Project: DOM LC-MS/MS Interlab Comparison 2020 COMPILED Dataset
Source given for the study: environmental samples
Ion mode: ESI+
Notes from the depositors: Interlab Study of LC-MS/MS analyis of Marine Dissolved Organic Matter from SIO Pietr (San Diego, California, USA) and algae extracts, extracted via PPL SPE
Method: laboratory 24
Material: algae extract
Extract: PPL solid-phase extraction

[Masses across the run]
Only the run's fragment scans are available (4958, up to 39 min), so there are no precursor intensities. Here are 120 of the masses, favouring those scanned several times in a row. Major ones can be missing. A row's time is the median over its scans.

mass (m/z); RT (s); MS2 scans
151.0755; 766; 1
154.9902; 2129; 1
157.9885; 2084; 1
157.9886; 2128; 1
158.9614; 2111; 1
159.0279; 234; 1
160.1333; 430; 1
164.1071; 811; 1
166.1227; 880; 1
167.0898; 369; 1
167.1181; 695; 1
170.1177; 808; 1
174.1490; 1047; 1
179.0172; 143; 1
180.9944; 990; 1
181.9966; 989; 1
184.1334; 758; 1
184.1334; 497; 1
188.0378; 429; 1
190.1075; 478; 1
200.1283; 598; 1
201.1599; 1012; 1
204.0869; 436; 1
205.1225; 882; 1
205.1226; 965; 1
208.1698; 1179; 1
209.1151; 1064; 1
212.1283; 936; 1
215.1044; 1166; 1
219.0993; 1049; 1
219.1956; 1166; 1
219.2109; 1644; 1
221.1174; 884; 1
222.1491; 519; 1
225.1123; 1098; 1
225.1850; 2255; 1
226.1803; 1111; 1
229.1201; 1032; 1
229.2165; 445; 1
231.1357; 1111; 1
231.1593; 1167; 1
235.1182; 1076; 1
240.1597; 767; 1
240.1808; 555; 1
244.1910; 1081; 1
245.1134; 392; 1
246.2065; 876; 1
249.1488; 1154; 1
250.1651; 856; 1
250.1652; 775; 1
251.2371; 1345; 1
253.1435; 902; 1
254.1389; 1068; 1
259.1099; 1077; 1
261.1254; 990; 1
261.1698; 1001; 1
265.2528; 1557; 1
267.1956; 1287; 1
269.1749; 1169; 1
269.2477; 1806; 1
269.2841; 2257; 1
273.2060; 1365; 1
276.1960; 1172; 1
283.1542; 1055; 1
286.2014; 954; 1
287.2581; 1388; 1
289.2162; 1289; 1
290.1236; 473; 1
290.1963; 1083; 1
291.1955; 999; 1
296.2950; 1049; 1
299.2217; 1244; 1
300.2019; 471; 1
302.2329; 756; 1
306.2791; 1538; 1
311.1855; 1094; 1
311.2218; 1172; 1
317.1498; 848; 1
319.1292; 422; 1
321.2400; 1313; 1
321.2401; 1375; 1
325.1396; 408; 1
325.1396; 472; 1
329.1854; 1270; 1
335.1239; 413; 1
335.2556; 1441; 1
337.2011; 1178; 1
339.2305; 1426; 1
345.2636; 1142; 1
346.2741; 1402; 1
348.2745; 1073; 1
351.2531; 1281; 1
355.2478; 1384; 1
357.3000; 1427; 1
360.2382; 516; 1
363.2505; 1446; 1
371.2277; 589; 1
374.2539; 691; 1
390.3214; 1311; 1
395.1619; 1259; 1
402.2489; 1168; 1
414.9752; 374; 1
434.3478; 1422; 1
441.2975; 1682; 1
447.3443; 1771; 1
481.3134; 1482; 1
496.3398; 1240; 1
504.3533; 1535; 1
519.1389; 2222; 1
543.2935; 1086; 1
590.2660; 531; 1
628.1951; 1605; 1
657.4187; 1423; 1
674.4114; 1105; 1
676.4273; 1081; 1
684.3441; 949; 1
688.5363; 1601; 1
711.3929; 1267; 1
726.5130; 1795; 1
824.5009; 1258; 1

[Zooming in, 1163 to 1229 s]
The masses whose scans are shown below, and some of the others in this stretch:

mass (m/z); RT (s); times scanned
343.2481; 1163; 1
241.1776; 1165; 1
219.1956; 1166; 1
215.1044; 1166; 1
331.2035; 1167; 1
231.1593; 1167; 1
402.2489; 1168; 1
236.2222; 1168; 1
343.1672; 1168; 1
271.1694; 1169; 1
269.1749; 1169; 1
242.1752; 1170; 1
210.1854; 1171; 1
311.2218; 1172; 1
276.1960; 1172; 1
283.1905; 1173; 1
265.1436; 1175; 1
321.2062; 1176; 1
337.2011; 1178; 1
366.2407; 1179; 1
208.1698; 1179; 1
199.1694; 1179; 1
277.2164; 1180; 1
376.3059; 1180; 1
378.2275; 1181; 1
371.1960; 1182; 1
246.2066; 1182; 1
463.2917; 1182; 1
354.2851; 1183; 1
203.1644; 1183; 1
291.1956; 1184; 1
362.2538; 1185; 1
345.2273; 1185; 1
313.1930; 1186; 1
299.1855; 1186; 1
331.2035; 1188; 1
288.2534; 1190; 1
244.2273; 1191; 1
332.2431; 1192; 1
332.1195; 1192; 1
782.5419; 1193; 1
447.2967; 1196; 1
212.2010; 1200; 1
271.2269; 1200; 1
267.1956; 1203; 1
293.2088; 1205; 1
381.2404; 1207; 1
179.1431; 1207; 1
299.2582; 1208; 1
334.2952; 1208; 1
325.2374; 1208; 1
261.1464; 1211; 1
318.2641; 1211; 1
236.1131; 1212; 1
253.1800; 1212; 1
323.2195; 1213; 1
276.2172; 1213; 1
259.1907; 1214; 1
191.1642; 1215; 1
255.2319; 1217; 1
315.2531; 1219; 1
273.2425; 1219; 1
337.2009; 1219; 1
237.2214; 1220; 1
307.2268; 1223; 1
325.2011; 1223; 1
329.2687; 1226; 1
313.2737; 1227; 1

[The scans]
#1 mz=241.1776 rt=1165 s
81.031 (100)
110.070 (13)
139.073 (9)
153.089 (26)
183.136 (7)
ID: Ion C12H26NaO3+, likely [M+Na]+ of C12H26O3; structure open. This ion alone may not settle the call. (p = 0.88).
Assigned peaks:
m/z 81.031 C3H6NaO+ (C9H20O2 lost)
m/z 139.073 C6H12NaO2+ (C6H14O lost)
m/z 153.089 C7H14NaO2+ (C5H12O lost)
m/z 183.136 C9H20NaO2+ (C3H6O lost)

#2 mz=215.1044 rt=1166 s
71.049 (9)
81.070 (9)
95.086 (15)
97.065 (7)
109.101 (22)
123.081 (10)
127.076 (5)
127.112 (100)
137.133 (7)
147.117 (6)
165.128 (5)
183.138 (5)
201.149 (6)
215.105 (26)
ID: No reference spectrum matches. Formula: undetermined. Small ions: 147.117 C11H15+, 127.112 C8H15O+, 127.076 C7H11O2+, 123.081 C8H11O+, 109.101 C8H13+, 97.065 C6H9O+, 95.086 C7H11+, 81.070 C6H9+, 71.049 C4H7O+.

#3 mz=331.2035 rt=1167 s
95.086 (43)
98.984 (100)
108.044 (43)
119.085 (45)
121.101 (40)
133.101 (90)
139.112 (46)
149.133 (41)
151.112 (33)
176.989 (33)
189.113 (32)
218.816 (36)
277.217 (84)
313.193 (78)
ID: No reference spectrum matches. Formula: undetermined. Mass differences fit H2O to 313.193. Small ions: 151.112 C10H15O+, 149.133 C11H17+, 139.112 C9H15O+, 133.101 C10H13+, 119.085 C9H11+, 108.044 C6H6NO+, 95.086 C7H11+.

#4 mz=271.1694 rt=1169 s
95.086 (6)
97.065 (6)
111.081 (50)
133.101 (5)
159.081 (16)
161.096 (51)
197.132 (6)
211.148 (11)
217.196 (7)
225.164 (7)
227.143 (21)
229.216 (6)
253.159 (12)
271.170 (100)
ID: Ion formula C18H23O2+; adduct and structure open. (p = 1.00).
Assigned peaks:
m/z 95.086 C7H11+ (C11H12O2 lost)
m/z 97.065 C6H9O+ (C12H14O lost)
m/z 111.081 C7H11O+ (C11H12O lost)
m/z 133.101 C10H13+ (C8H10O2 lost)
m/z 159.081 C11H11O+ (C7H12O lost)
m/z 161.096 C11H13O+ (C7H10O lost)
m/z 197.132 C15H17+ (C3H6O2 lost)
m/z 211.148 C16H19+ (C2H4O2 lost)
m/z 225.164 C17H21+ (CH2O2 lost)
m/z 227.143 C16H19O+ (C2H4O lost)
m/z 253.159 C18H21O+ (H2O lost)
m/z 271.170 precursor

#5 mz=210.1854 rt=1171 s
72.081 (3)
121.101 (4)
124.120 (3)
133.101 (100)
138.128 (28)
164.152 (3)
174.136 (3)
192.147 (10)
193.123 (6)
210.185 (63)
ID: Ion formula C13H24NO+; adduct and structure open. (p = 0.94).
Assigned peaks:
m/z 133.101 C10H13+
m/z 138.128 C9H16N+ (C4H8O lost)
m/z 210.185 precursor

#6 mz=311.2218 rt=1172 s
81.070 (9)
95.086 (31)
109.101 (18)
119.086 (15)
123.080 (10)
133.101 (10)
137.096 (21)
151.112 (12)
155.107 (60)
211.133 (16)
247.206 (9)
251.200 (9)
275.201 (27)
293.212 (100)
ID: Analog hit: FA 18:2;O | [M+H]+ | delta +13.9793 | +O -H2. Formula C18H30O4, [M+H]+. The formula is firmer than the structure.
Assigned peaks:
m/z 81.070 C6H9+
m/z 95.086 C7H11+
m/z 109.101 C8H13+
m/z 119.086 C9H11+ (C9H20O4 lost)
m/z 123.080 C8H11O+ (C10H20O3 lost)
m/z 133.101 C10H13+ (C8H18O4 lost)
m/z 137.096 C9H13O+ (C9H18O3 lost)
m/z 151.112 C10H15O+ (C8H16O3 lost)
m/z 247.206 C17H27O+ (CH2O2 + H2O lost)
m/z 275.201 C18H27O2+ (2 H2O lost)
m/z 293.212 C18H29O3+ (H2O lost)

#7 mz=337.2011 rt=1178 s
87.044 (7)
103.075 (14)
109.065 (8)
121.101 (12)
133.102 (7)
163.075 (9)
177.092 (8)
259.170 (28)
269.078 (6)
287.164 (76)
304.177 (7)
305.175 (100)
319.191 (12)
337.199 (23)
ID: Ion formula C19H29O5+; adduct and structure open. (p = 0.99).
Assigned peaks:
m/z 87.044 C4H7O2+
m/z 103.075 C5H11O2+
m/z 109.065 C7H9O+
m/z 133.102 C10H13+
m/z 163.075 C10H11O2+ (C9H18O3 lost)
m/z 177.092 C11H13O2+ (C8H16O3 lost)
m/z 259.170 C17H23O2+ (C2H6O3 lost)
m/z 287.164 C18H23O3+
m/z 305.175 C18H25O4+ (CH4O lost)
m/z 319.191 C19H27O4+ (H2O lost)
m/z 337.199 precursor

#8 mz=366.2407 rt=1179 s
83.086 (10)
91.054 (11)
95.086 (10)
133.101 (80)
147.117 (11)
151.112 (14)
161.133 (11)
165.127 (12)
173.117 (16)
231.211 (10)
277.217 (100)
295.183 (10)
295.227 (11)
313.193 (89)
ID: Best ion formula, uncertain: C18H37ClNO4+. (p = 0.74).
Assigned peaks:
m/z 83.086 C6H11+
m/z 91.054 C7H7+
m/z 95.086 C7H11+
m/z 133.101 C10H13+
m/z 147.117 C11H15+
m/z 151.112 C10H15O+
m/z 161.133 C12H17+
m/z 165.127 C11H17O+
m/z 173.117 C9H17O3+ (C9H20ClNO lost)
m/z 231.211 C17H27+
m/z 295.183 C18H28ClO+
m/z 313.193 C18H30ClO2+ (2 H2O + NH3 lost)

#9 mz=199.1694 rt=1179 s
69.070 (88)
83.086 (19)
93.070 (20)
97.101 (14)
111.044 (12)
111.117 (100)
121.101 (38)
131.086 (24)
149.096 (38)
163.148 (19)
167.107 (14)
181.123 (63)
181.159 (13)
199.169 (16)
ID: Ion C12H23O2+, likely [M+H]+ of C12H22O2; structure open. (p = 0.88). Class: Lactones.
Candidates for C12H22O2 [M+H]+, with the chance of each:
0.25 5-Dodecanolide, CCCCCCCC1CCCC(=O)O1
0.13 7-Hexyloxepan-2-one, CCCCCCC1CCCCC(=O)O1
0.05 5,5-dibutyloxolan-2-one, CCCCC1(CCCC)CCC(=O)O1
0.04 3-Heptyldihydro-5-methyl-2(3H)-furanone, CCCCCCCC1CC(C)OC1=O
0.53 other
Assigned peaks:
m/z 69.070 C5H9+ (C7H14O2 lost)
m/z 83.086 C6H11+ (C6H12O2 lost)
m/z 93.070 C7H9+
m/z 97.101 C7H13+ (C5H10O2 lost)
m/z 111.117 C8H15+ (C4H8O2 lost)
m/z 163.148 C12H19+ (2 H2O lost)
m/z 181.159 C12H21O+ (H2O lost)
m/z 199.169 precursor

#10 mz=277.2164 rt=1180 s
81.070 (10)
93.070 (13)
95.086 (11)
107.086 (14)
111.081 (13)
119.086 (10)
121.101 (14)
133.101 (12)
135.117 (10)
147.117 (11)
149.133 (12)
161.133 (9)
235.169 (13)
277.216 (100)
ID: Ion formula C18H29O2+; adduct and structure open. This scan alone may not settle the call. (p = 0.98).
Assigned peaks:
m/z 81.070 C6H9+ (C12H20O2 lost)
m/z 93.070 C7H9+ (C11H20O2 lost)
m/z 95.086 C7H11+ (C11H18O2 lost)
m/z 107.086 C8H11+ (C10H18O2 lost)
m/z 111.081 C7H11O+ (C11H18O lost)
m/z 119.086 C9H11+ (C9H18O2 lost)
m/z 133.101 C10H13+ (C8H16O2 lost)
m/z 135.117 C10H15+ (C8H14O2 lost)
m/z 147.117 C11H15+ (C7H14O2 lost)
m/z 149.133 C11H17+ (C7H12O2 lost)
m/z 161.133 C12H17+ (C6H12O2 lost)
m/z 235.169 C15H23O2+ (C3H6 lost)
m/z 277.216 precursor

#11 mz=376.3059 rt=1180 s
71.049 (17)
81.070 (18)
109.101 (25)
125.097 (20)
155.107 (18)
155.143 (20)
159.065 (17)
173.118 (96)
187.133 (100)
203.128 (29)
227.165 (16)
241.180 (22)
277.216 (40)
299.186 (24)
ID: Ion C20H42NO5+, likely [M+NH4]+ of C20H38O5; structure open. (p = 0.93). Class: Fatty Acyls.
Assigned peaks:
m/z 71.049 C4H7O+
m/z 81.070 C6H9+
m/z 109.101 C8H13+
m/z 125.097 C8H13O+
m/z 155.107 C9H15O2+
m/z 155.143 C10H19O+
m/z 159.065 C7H11O4+
m/z 173.118 C9H17O3+
m/z 187.133 C10H19O3+ (C10H23NO2 lost)
m/z 203.128 C10H19O4+ (C10H23NO lost)
m/z 277.216 C18H29O2+

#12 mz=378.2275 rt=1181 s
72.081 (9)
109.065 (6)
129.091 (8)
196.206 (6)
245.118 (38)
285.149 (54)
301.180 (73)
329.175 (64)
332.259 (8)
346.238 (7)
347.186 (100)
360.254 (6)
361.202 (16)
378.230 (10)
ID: Ion formula C21H32NO5+; adduct and structure open. (p = 0.99).
Assigned peaks:
m/z 109.065 C7H9O+
m/z 129.091 C7H13O2+
m/z 196.206 C13H26N+ (C8H6O5 lost)
m/z 245.118 C15H17O3+ (C6H15NO2 lost)
m/z 285.149 C18H21O3+
m/z 301.180 C19H25O3+ (C2H7NO2 lost)
m/z 329.175 C20H25O4+
m/z 347.186 C20H27O5+ (CH5N lost)
m/z 361.202 C21H29O5+ (NH3 lost)
m/z 378.230 precursor

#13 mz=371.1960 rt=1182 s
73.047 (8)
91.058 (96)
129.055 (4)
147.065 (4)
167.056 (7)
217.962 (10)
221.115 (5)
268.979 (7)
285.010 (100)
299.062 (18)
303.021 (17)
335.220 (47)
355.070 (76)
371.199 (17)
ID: Likely siloxane background ion. (p = 0.95)

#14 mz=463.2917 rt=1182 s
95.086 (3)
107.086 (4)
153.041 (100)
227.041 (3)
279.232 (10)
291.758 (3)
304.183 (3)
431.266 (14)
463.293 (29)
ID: Best ion formula, uncertain: C24H39N4O5+. (p = 0.51).
Assigned peaks:
m/z 107.086 C8H11+
m/z 153.041 C5H5N4O2+
m/z 279.232 C18H31O2+ (C6H8N4O3 lost)
m/z 431.266 C23H35N4O4+ (CH4O lost)
m/z 463.293 precursor

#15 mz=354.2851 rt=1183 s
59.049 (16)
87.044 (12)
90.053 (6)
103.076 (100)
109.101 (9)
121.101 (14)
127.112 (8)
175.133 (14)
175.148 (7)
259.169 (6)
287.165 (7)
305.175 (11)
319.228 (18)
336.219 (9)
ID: Best ion formula, uncertain: C17H40NO6+. This spectrum alone may not be enough to confirm it. (p = 0.58).
Candidates for C17H36O6 [M+NH4]+, with the chance of each:
0.10 CCOCC(C)OCC(C)OCC(C)OCC(C)OCC(C)O
0.08 CCOC(C)COC(C)COC(C)COC(C)COC(C)CO
0.82 other
Assigned peaks:
m/z 59.049 C3H7O+
m/z 87.044 C4H7O2+
m/z 103.076 C5H11O2+
m/z 109.101 C8H13+
m/z 127.112 C8H15O+
m/z 175.133 C9H19O3+
m/z 175.148 C13H19+

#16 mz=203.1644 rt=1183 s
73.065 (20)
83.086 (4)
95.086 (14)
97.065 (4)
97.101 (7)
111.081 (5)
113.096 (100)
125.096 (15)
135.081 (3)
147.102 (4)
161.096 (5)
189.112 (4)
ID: Ion C11H23O3+, likely [M+H]+ of C11H22O3; structure open. (p = 0.97). Class: Fatty Acyls.
Assigned peaks:
m/z 73.065 C4H9O+ (C7H14O2 lost)
m/z 95.086 C7H11+
m/z 97.101 C7H13+ (C4H10O3 lost)
m/z 111.081 C7H11O+
m/z 113.096 C7H13O+ (C4H10O2 lost)
m/z 125.096 C8H13O+

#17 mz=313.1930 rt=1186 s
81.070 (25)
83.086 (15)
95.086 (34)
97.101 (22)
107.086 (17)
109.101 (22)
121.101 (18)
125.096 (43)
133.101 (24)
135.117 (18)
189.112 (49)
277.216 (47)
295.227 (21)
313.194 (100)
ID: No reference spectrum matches. Formula: undetermined. Mass differences fit HCl to 277.216. Small ions: 135.117 C10H15+, 133.101 C10H13+, 125.096 C8H13O+, 109.101 C8H13+, 107.086 C8H11+, 97.101 C7H13+, 95.086 C7H11+, 83.086 C6H11+, 81.070 C6H9+.

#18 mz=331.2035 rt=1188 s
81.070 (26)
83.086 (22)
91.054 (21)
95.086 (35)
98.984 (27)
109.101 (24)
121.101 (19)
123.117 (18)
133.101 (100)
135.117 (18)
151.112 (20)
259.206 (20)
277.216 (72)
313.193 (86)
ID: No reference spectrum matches. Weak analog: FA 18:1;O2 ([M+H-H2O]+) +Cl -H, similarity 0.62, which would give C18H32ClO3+. Formula candidates: C19H32KO2+, score 0.14. Mass differences fit H2O to 313.193. Small ions: 151.112 C10H15O+, 135.117 C10H15+, 133.101 C10H13+, 123.117 C9H15+, 109.101 C8H13+, 95.086 C7H11+, 91.054 C7H7+, 83.086 C6H11+, 81.070 C6H9+. Often a marker: 91.054 (benzyl or tropylium); isomers are possible.

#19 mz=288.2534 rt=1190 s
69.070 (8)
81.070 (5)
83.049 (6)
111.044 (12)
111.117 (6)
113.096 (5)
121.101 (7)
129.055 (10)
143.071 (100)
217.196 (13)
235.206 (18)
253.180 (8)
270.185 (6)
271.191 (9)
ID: Ion C16H34NO3+, likely [M+NH4]+ of C16H30O3; structure open. (p = 0.72).
Assigned peaks:
m/z 69.070 C5H9+
m/z 81.070 C6H9+
m/z 83.049 C5H7O+
m/z 111.044 C6H7O2+
m/z 111.117 C8H15+ (C8H19NO3 lost)
m/z 113.096 C7H13O+ (C9H21NO2 lost)
m/z 129.055 C6H9O3+
m/z 143.071 C7H11O3+
m/z 217.196 C16H25+
m/z 235.206 C16H27O+ (2 H2O + NH3 lost)

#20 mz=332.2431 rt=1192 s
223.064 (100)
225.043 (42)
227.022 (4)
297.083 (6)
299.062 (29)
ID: Likely siloxane background ion. (p = 0.95)

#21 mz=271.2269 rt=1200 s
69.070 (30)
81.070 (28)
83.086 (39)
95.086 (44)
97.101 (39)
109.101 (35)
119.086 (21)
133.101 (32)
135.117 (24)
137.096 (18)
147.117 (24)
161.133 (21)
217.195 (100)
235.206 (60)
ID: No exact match. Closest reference: 12-Hydroxy lauric acid, O=C(O)CCCCCCCCCCCO ([M+H]+ 217.1798), shifted by +54.0470 (+C4H6). So [M+H]+ of C16H30O3. Treat the relationship as a lead only.
Assigned peaks:
m/z 69.070 C5H9+
m/z 81.070 C6H9+ (C10H22O3 lost)
m/z 83.086 C6H11+ (C10H20O3 lost)
m/z 95.086 C7H11+ (C9H20O3 lost)
m/z 97.101 C7H13+ (C9H18O3 lost)
m/z 109.101 C8H13+ (C8H18O3 lost)
m/z 133.101 C10H13+
m/z 135.117 C10H15+
m/z 137.096 C9H13O+
m/z 147.117 C11H15+
m/z 217.195 C16H25+ (3 H2O lost)
m/z 235.206 C16H27O+ (2 H2O lost)

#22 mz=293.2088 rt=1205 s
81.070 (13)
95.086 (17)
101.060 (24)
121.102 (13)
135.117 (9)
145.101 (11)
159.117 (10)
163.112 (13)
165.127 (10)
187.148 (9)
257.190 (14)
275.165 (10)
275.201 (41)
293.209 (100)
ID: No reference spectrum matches. Formula: undetermined. Small ions: 101.060 C5H9O2+, 95.086 C7H11+, 81.070 C6H9+.

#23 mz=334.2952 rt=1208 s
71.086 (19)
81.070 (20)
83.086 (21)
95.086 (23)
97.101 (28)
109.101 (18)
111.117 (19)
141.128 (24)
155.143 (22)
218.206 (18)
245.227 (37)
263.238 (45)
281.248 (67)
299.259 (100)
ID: C18H36O4, [M+NH4]+: 9,10-Dihydroxystearic acid or an isomer (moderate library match). CCCCCCCCC(O)C(O)CCCCCCCC(=O)O The spectrum does not place double bonds or branches. Compound class: Lipids and lipid-like molecules / Fatty Acyls.
Assigned peaks:
m/z 71.086 C5H11+
m/z 81.070 C6H9+
m/z 83.086 C6H11+
m/z 95.086 C7H11+
m/z 97.101 C7H13+
m/z 109.101 C8H13+
m/z 245.227 C18H29+
m/z 263.238 C18H31O+
m/z 281.248 C18H33O2+ (2 H2O + NH3 lost)
m/z 299.259 C18H35O3+ (H2O + NH3 lost)

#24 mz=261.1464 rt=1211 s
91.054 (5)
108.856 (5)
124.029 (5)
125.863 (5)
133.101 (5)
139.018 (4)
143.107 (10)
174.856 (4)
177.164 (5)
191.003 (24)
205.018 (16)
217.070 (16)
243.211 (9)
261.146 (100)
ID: Ion formula C14H22NaO3+; adduct and structure open. This ion alone may not settle the call.

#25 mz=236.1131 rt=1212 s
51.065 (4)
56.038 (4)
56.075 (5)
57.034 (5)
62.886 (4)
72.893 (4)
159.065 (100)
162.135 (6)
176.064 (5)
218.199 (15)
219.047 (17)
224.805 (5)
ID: Ion formula C9H18NO6+; adduct and structure open. This scan alone may not settle the call. (p = 0.93).
Candidates for C9H14O6 [M+NH4]+, with the chance of each:
0.34 triacetin, CC(=O)OCC(COC(C)=O)OC(C)=O
0.66 other
Assigned peaks:
m/z 57.034 C3H5O+ (C6H13NO5 lost)
m/z 159.065 C7H11O4+ (C2H7NO2 lost)

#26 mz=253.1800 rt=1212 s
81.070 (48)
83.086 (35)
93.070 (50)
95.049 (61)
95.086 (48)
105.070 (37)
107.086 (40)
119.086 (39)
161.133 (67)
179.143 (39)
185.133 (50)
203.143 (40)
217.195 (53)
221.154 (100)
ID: Ion C15H25O3+, likely [M+H]+ of C15H24O3; structure open. (p = 0.74).
Assigned peaks:
m/z 81.070 C6H9+ (C9H16O3 lost)
m/z 83.086 C6H11+ (C9H14O3 lost)
m/z 93.070 C7H9+ (C8H16O3 lost)
m/z 95.049 C6H7O+ (C9H18O2 lost)
m/z 95.086 C7H11+ (C8H14O3 lost)
m/z 105.070 C8H9+ (C7H16O3 lost)
m/z 107.086 C8H11+ (C7H14O3 lost)
m/z 119.086 C9H11+ (C6H14O3 lost)
m/z 161.133 C12H17+ (C3H8O3 lost)
m/z 179.143 C12H19O+ (C3H6O2 lost)
m/z 185.133 C14H17+
m/z 203.143 C14H19O+
m/z 221.154 C14H21O2+ (CH4O lost)

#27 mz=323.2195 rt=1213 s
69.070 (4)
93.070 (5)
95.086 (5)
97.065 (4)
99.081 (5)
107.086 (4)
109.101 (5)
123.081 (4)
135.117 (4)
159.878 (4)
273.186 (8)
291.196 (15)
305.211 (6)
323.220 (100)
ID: Best ion formula, uncertain: C17H32NaO4+. This ion alone may not settle the call. (p = 0.74).
Assigned peaks:
m/z 69.070 C5H9+
m/z 93.070 C7H9+
m/z 95.086 C7H11+
m/z 97.065 C6H9O+
m/z 99.081 C6H11O+
m/z 107.086 C8H11+
m/z 109.101 C8H13+
m/z 123.081 C8H11O+
m/z 135.117 C10H15+
m/z 323.220 precursor

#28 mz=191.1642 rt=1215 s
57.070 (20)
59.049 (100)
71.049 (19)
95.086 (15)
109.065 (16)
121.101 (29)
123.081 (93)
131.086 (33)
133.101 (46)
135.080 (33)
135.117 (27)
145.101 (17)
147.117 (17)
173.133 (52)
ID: Ion C10H23O3+, likely [M+H]+ of C10H22O3; structure open.

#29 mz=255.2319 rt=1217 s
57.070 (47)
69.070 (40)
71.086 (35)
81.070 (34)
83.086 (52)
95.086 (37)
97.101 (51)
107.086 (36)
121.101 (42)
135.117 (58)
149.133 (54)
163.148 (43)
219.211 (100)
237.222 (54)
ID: Ion formula C16H31O2+; adduct and structure open. (p = 1.00).
Assigned peaks:
m/z 57.070 C4H9+ (C12H22O2 lost)
m/z 69.070 C5H9+ (C11H22O2 lost)
m/z 71.086 C5H11+ (C11H20O2 lost)
m/z 81.070 C6H9+ (C10H22O2 lost)
m/z 83.086 C6H11+ (C10H20O2 lost)
m/z 95.086 C7H11+ (C9H20O2 lost)
m/z 97.101 C7H13+ (C9H18O2 lost)
m/z 107.086 C8H11+
m/z 135.117 C10H15+
m/z 219.211 C16H27+ (2 H2O lost)
m/z 237.222 C16H29O+ (H2O lost)

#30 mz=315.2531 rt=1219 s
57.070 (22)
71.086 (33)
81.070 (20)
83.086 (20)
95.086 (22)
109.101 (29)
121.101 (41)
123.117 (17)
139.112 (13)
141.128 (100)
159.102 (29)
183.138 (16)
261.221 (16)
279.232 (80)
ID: Ion C18H35O4+, likely [M+H]+ of C18H34O4; structure open. (p = 0.87).
Candidates for C18H34O4 [M+H]+, with the chance of each:
0.23 8-hydroxy-8-(3-octyloxiran-2-yl)octanoic acid, CCCCCCCCC1OC1C(O)CCCCCCC(=O)O
0.77 other
Assigned peaks:
m/z 57.070 C4H9+
m/z 71.086 C5H11+
m/z 81.070 C6H9+
m/z 83.086 C6H11+
m/z 95.086 C7H11+
m/z 109.101 C8H13+
m/z 123.117 C9H15+ (C9H20O4 lost)
m/z 139.112 C9H15O+ (C9H20O3 lost)
m/z 141.128 C9H17O+ (C9H18O3 lost)
m/z 159.102 C8H15O3+ (C10H20O lost)
m/z 183.138 C11H19O2+ (C7H16O2 lost)
m/z 261.221 C18H29O+ (3 H2O lost)
m/z 279.232 C18H31O2+ (2 H2O lost)

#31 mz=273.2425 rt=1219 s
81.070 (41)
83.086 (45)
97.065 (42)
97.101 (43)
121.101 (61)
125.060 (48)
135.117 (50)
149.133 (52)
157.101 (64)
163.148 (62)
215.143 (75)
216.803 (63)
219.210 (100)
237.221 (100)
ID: Ion C16H33O3+, likely [M+H]+ of C16H32O3; structure open. (p = 0.95). Class: Fatty Acyls.
Assigned peaks:
m/z 81.070 C6H9+
m/z 83.086 C6H11+ (C10H22O3 lost)
m/z 97.065 C6H9O+
m/z 97.101 C7H13+ (C9H20O3 lost)
m/z 135.117 C10H15+
m/z 149.133 C11H17+
m/z 219.210 C16H27+ (3 H2O lost)
m/z 237.221 C16H29O+ (2 H2O lost)

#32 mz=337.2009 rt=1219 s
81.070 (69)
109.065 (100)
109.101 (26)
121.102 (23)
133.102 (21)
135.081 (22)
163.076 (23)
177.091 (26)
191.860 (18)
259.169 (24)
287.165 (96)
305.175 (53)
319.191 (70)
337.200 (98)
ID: Ion formula C19H29O5+; adduct and structure open. (p = 0.99).
Assigned peaks:
m/z 81.070 C6H9+
m/z 109.065 C7H9O+
m/z 109.101 C8H13+
m/z 133.102 C10H13+
m/z 135.081 C9H11O+
m/z 163.076 C10H11O2+ (C9H18O3 lost)
m/z 177.091 C11H13O2+ (C8H16O3 lost)
m/z 259.169 C17H23O2+ (C2H6O3 lost)
m/z 287.165 C18H23O3+
m/z 305.175 C18H25O4+ (CH4O lost)
m/z 319.191 C19H27O4+ (H2O lost)
m/z 337.200 precursor

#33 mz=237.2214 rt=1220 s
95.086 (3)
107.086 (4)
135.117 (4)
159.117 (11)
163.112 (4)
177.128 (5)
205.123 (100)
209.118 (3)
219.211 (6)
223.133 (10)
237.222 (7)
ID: Best ion formula, uncertain: C16H29O+. Some main peaks are unassigned, so the spectrum may be mixed.

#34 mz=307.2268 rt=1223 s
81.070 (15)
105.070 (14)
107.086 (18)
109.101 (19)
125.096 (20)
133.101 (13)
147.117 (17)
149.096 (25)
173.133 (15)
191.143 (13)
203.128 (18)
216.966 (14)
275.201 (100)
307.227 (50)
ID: Ion formula C19H31O3+; adduct and structure open. (p = 1.00).
Assigned peaks:
m/z 81.070 C6H9+
m/z 105.070 C8H9+
m/z 107.086 C8H11+
m/z 109.101 C8H13+ (C11H18O3 lost)
m/z 125.096 C8H13O+ (C11H18O2 lost)
m/z 133.101 C10H13+ (C9H18O3 lost)
m/z 147.117 C11H15+ (C8H16O3 lost)
m/z 149.096 C10H13O+ (C9H18O2 lost)
m/z 173.133 C13H17+ (C6H14O3 lost)
m/z 191.143 C13H19O+ (C6H12O2 lost)
m/z 275.201 C18H27O2+ (CH4O lost)
m/z 307.227 precursor

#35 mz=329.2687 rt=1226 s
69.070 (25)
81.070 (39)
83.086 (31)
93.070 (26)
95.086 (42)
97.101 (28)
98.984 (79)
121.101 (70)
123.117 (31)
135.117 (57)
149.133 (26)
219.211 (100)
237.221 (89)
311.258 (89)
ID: Ion formula C19H37O4+; adduct and structure open. (p = 1.00). Class: Glycerolipids.
Assigned peaks:
m/z 69.070 C5H9+
m/z 81.070 C6H9+
m/z 83.086 C6H11+
m/z 93.070 C7H9+
m/z 95.086 C7H11+
m/z 97.101 C7H13+
m/z 123.117 C9H15+
m/z 135.117 C10H15+
m/z 149.133 C11H17+
m/z 219.211 C16H27+
m/z 237.221 C16H29O+ (C3H8O3 lost)
m/z 311.258 C19H35O3+ (H2O lost)

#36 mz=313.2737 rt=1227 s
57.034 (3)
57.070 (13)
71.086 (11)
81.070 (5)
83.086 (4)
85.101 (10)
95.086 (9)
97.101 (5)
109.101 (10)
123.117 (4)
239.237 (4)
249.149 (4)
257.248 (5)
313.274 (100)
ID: Ion formula C19H37O3+; adduct and structure open. (p = 1.00). Class: Glycerolipids.
Assigned peaks:
m/z 57.034 C3H5O+
m/z 57.070 C4H9+
m/z 71.086 C5H11+
m/z 81.070 C6H9+
m/z 83.086 C6H11+
m/z 85.101 C6H13+
m/z 95.086 C7H11+
m/z 97.101 C7H13+
m/z 109.101 C8H13+
m/z 123.117 C9H15+ (C10H22O3 lost)
m/z 239.237 C16H31O+ (C3H6O2 lost)
m/z 257.248 C16H33O2+ (C3H4O lost)
m/z 313.274 precursor

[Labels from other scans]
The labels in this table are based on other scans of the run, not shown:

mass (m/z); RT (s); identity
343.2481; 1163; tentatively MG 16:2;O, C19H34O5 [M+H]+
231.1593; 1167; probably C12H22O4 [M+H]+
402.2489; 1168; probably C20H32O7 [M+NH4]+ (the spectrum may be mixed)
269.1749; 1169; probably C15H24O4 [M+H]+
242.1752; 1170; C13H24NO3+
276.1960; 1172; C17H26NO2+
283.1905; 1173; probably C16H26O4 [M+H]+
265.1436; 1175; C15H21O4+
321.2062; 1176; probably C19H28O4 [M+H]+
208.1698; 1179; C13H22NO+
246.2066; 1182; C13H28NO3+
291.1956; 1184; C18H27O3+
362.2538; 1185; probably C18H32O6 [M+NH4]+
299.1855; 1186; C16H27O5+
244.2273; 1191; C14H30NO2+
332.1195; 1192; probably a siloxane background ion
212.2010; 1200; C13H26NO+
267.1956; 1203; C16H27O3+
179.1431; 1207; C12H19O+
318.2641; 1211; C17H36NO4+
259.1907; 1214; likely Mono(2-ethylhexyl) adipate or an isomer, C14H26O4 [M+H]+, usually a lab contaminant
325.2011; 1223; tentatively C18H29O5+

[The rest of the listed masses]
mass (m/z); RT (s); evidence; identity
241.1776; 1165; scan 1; probably C12H26O3 [M+Na]+
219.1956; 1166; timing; probably [M+H]+ of the molecule that gives 241.1776 (C12H26O3)
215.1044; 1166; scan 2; unknown
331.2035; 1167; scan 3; unknown
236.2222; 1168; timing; probably [M+NH4]+ of the molecule that gives 241.1776 (C12H26O3)
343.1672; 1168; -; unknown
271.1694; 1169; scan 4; C18H23O2+
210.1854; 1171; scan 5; C13H24NO+
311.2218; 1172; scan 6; probably C18H30O4 [M+H]+
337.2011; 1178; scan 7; C19H29O5+
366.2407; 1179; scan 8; tentatively C18H37ClNO4+
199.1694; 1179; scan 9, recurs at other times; probably C12H22O2 [M+H]+ (perhaps background, or a peak's tail)
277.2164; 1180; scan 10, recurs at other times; probably C18H29O2+ (perhaps background, or a peak's tail)
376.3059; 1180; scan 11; probably C20H38O5 [M+NH4]+
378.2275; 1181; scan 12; C21H32NO5+
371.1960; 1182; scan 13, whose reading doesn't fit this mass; unknown
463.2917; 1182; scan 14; tentatively C24H39N4O5+
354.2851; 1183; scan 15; tentatively C17H40NO6+
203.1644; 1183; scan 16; probably C11H22O3 [M+H]+
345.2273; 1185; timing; probably [M+H]+ of the molecule that gives 362.2538 (C18H32O6)
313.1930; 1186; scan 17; unknown
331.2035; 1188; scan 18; unknown
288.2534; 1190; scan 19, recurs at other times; probably C16H30O3 [M+NH4]+ (perhaps background, or a peak's tail)
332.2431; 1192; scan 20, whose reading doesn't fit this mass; unknown
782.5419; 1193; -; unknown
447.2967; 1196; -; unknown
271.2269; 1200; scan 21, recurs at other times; probably C16H30O3 [M+H]+ (perhaps background, or a peak's tail)
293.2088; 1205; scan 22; unknown
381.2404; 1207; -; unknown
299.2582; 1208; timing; probably [M+H-H2O]+ of the molecule that gives 334.2952 (tentatively 9,10-Dihydroxystearic acid or an isomer)
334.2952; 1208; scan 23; tentatively 9,10-Dihydroxystearic acid or an isomer, C18H36O4 [M+NH4]+
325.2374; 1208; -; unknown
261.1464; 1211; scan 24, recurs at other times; probably C14H22NaO3+ (perhaps background, or a peak's tail)
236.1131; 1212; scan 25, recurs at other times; probably C9H18NO6+ (perhaps background, or a peak's tail)
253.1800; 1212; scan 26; probably C15H24O3 [M+H]+
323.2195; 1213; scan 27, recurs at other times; tentatively C17H32NaO4+ (perhaps background, or a peak's tail)
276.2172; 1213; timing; probably [M+NH4]+ of the molecule that gives 259.1907 (likely Mono(2-ethylhexyl) adipate or an isomer), usually a lab contaminant
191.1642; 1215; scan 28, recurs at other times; probably C10H22O3 [M+H]+ (perhaps background, or a peak's tail)
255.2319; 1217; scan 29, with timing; probably [M+H-H2O]+ of the molecule that gives 273.2425 (C16H32O3)
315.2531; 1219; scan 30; probably C18H34O4 [M+H]+
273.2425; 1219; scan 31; probably C16H32O3 [M+H]+
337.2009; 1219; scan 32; C19H29O5+
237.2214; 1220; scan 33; tentatively C16H29O+ (the spectrum may be mixed)
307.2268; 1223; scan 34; C19H31O3+
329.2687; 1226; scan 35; C19H37O4+
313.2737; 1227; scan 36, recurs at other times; C19H37O3+ (perhaps background, or a peak's tail)

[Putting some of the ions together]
- At 1165 s, 3 masses probably come from one molecule, C12H26O3: 241.1776 [M+Na]+, 219.1956 [M+H]+ and 236.2222 [M+NH4]+.
- At 1185 s, 2 masses probably come from one molecule, C18H32O6: 362.2538 [M+NH4]+ and 345.2273 [M+H]+.
- At 1208 s, 2 masses probably come from one molecule, tentatively 9,10-Dihydroxystearic acid or an isomer (C18H36O4): 334.2952 [M+NH4]+ and 299.2582 [M+H-H2O]+.
- At 1214 s, 2 masses probably come from one molecule, likely Mono(2-ethylhexyl) adipate or an isomer (C14H26O4), usually a lab contaminant: 259.1907 [M+H]+ and 276.2172 [M+NH4]+.
- At 1219 s, 2 masses probably come from one molecule, C16H32O3: 273.2425 [M+H]+ and 255.2319 [M+H-H2O]+.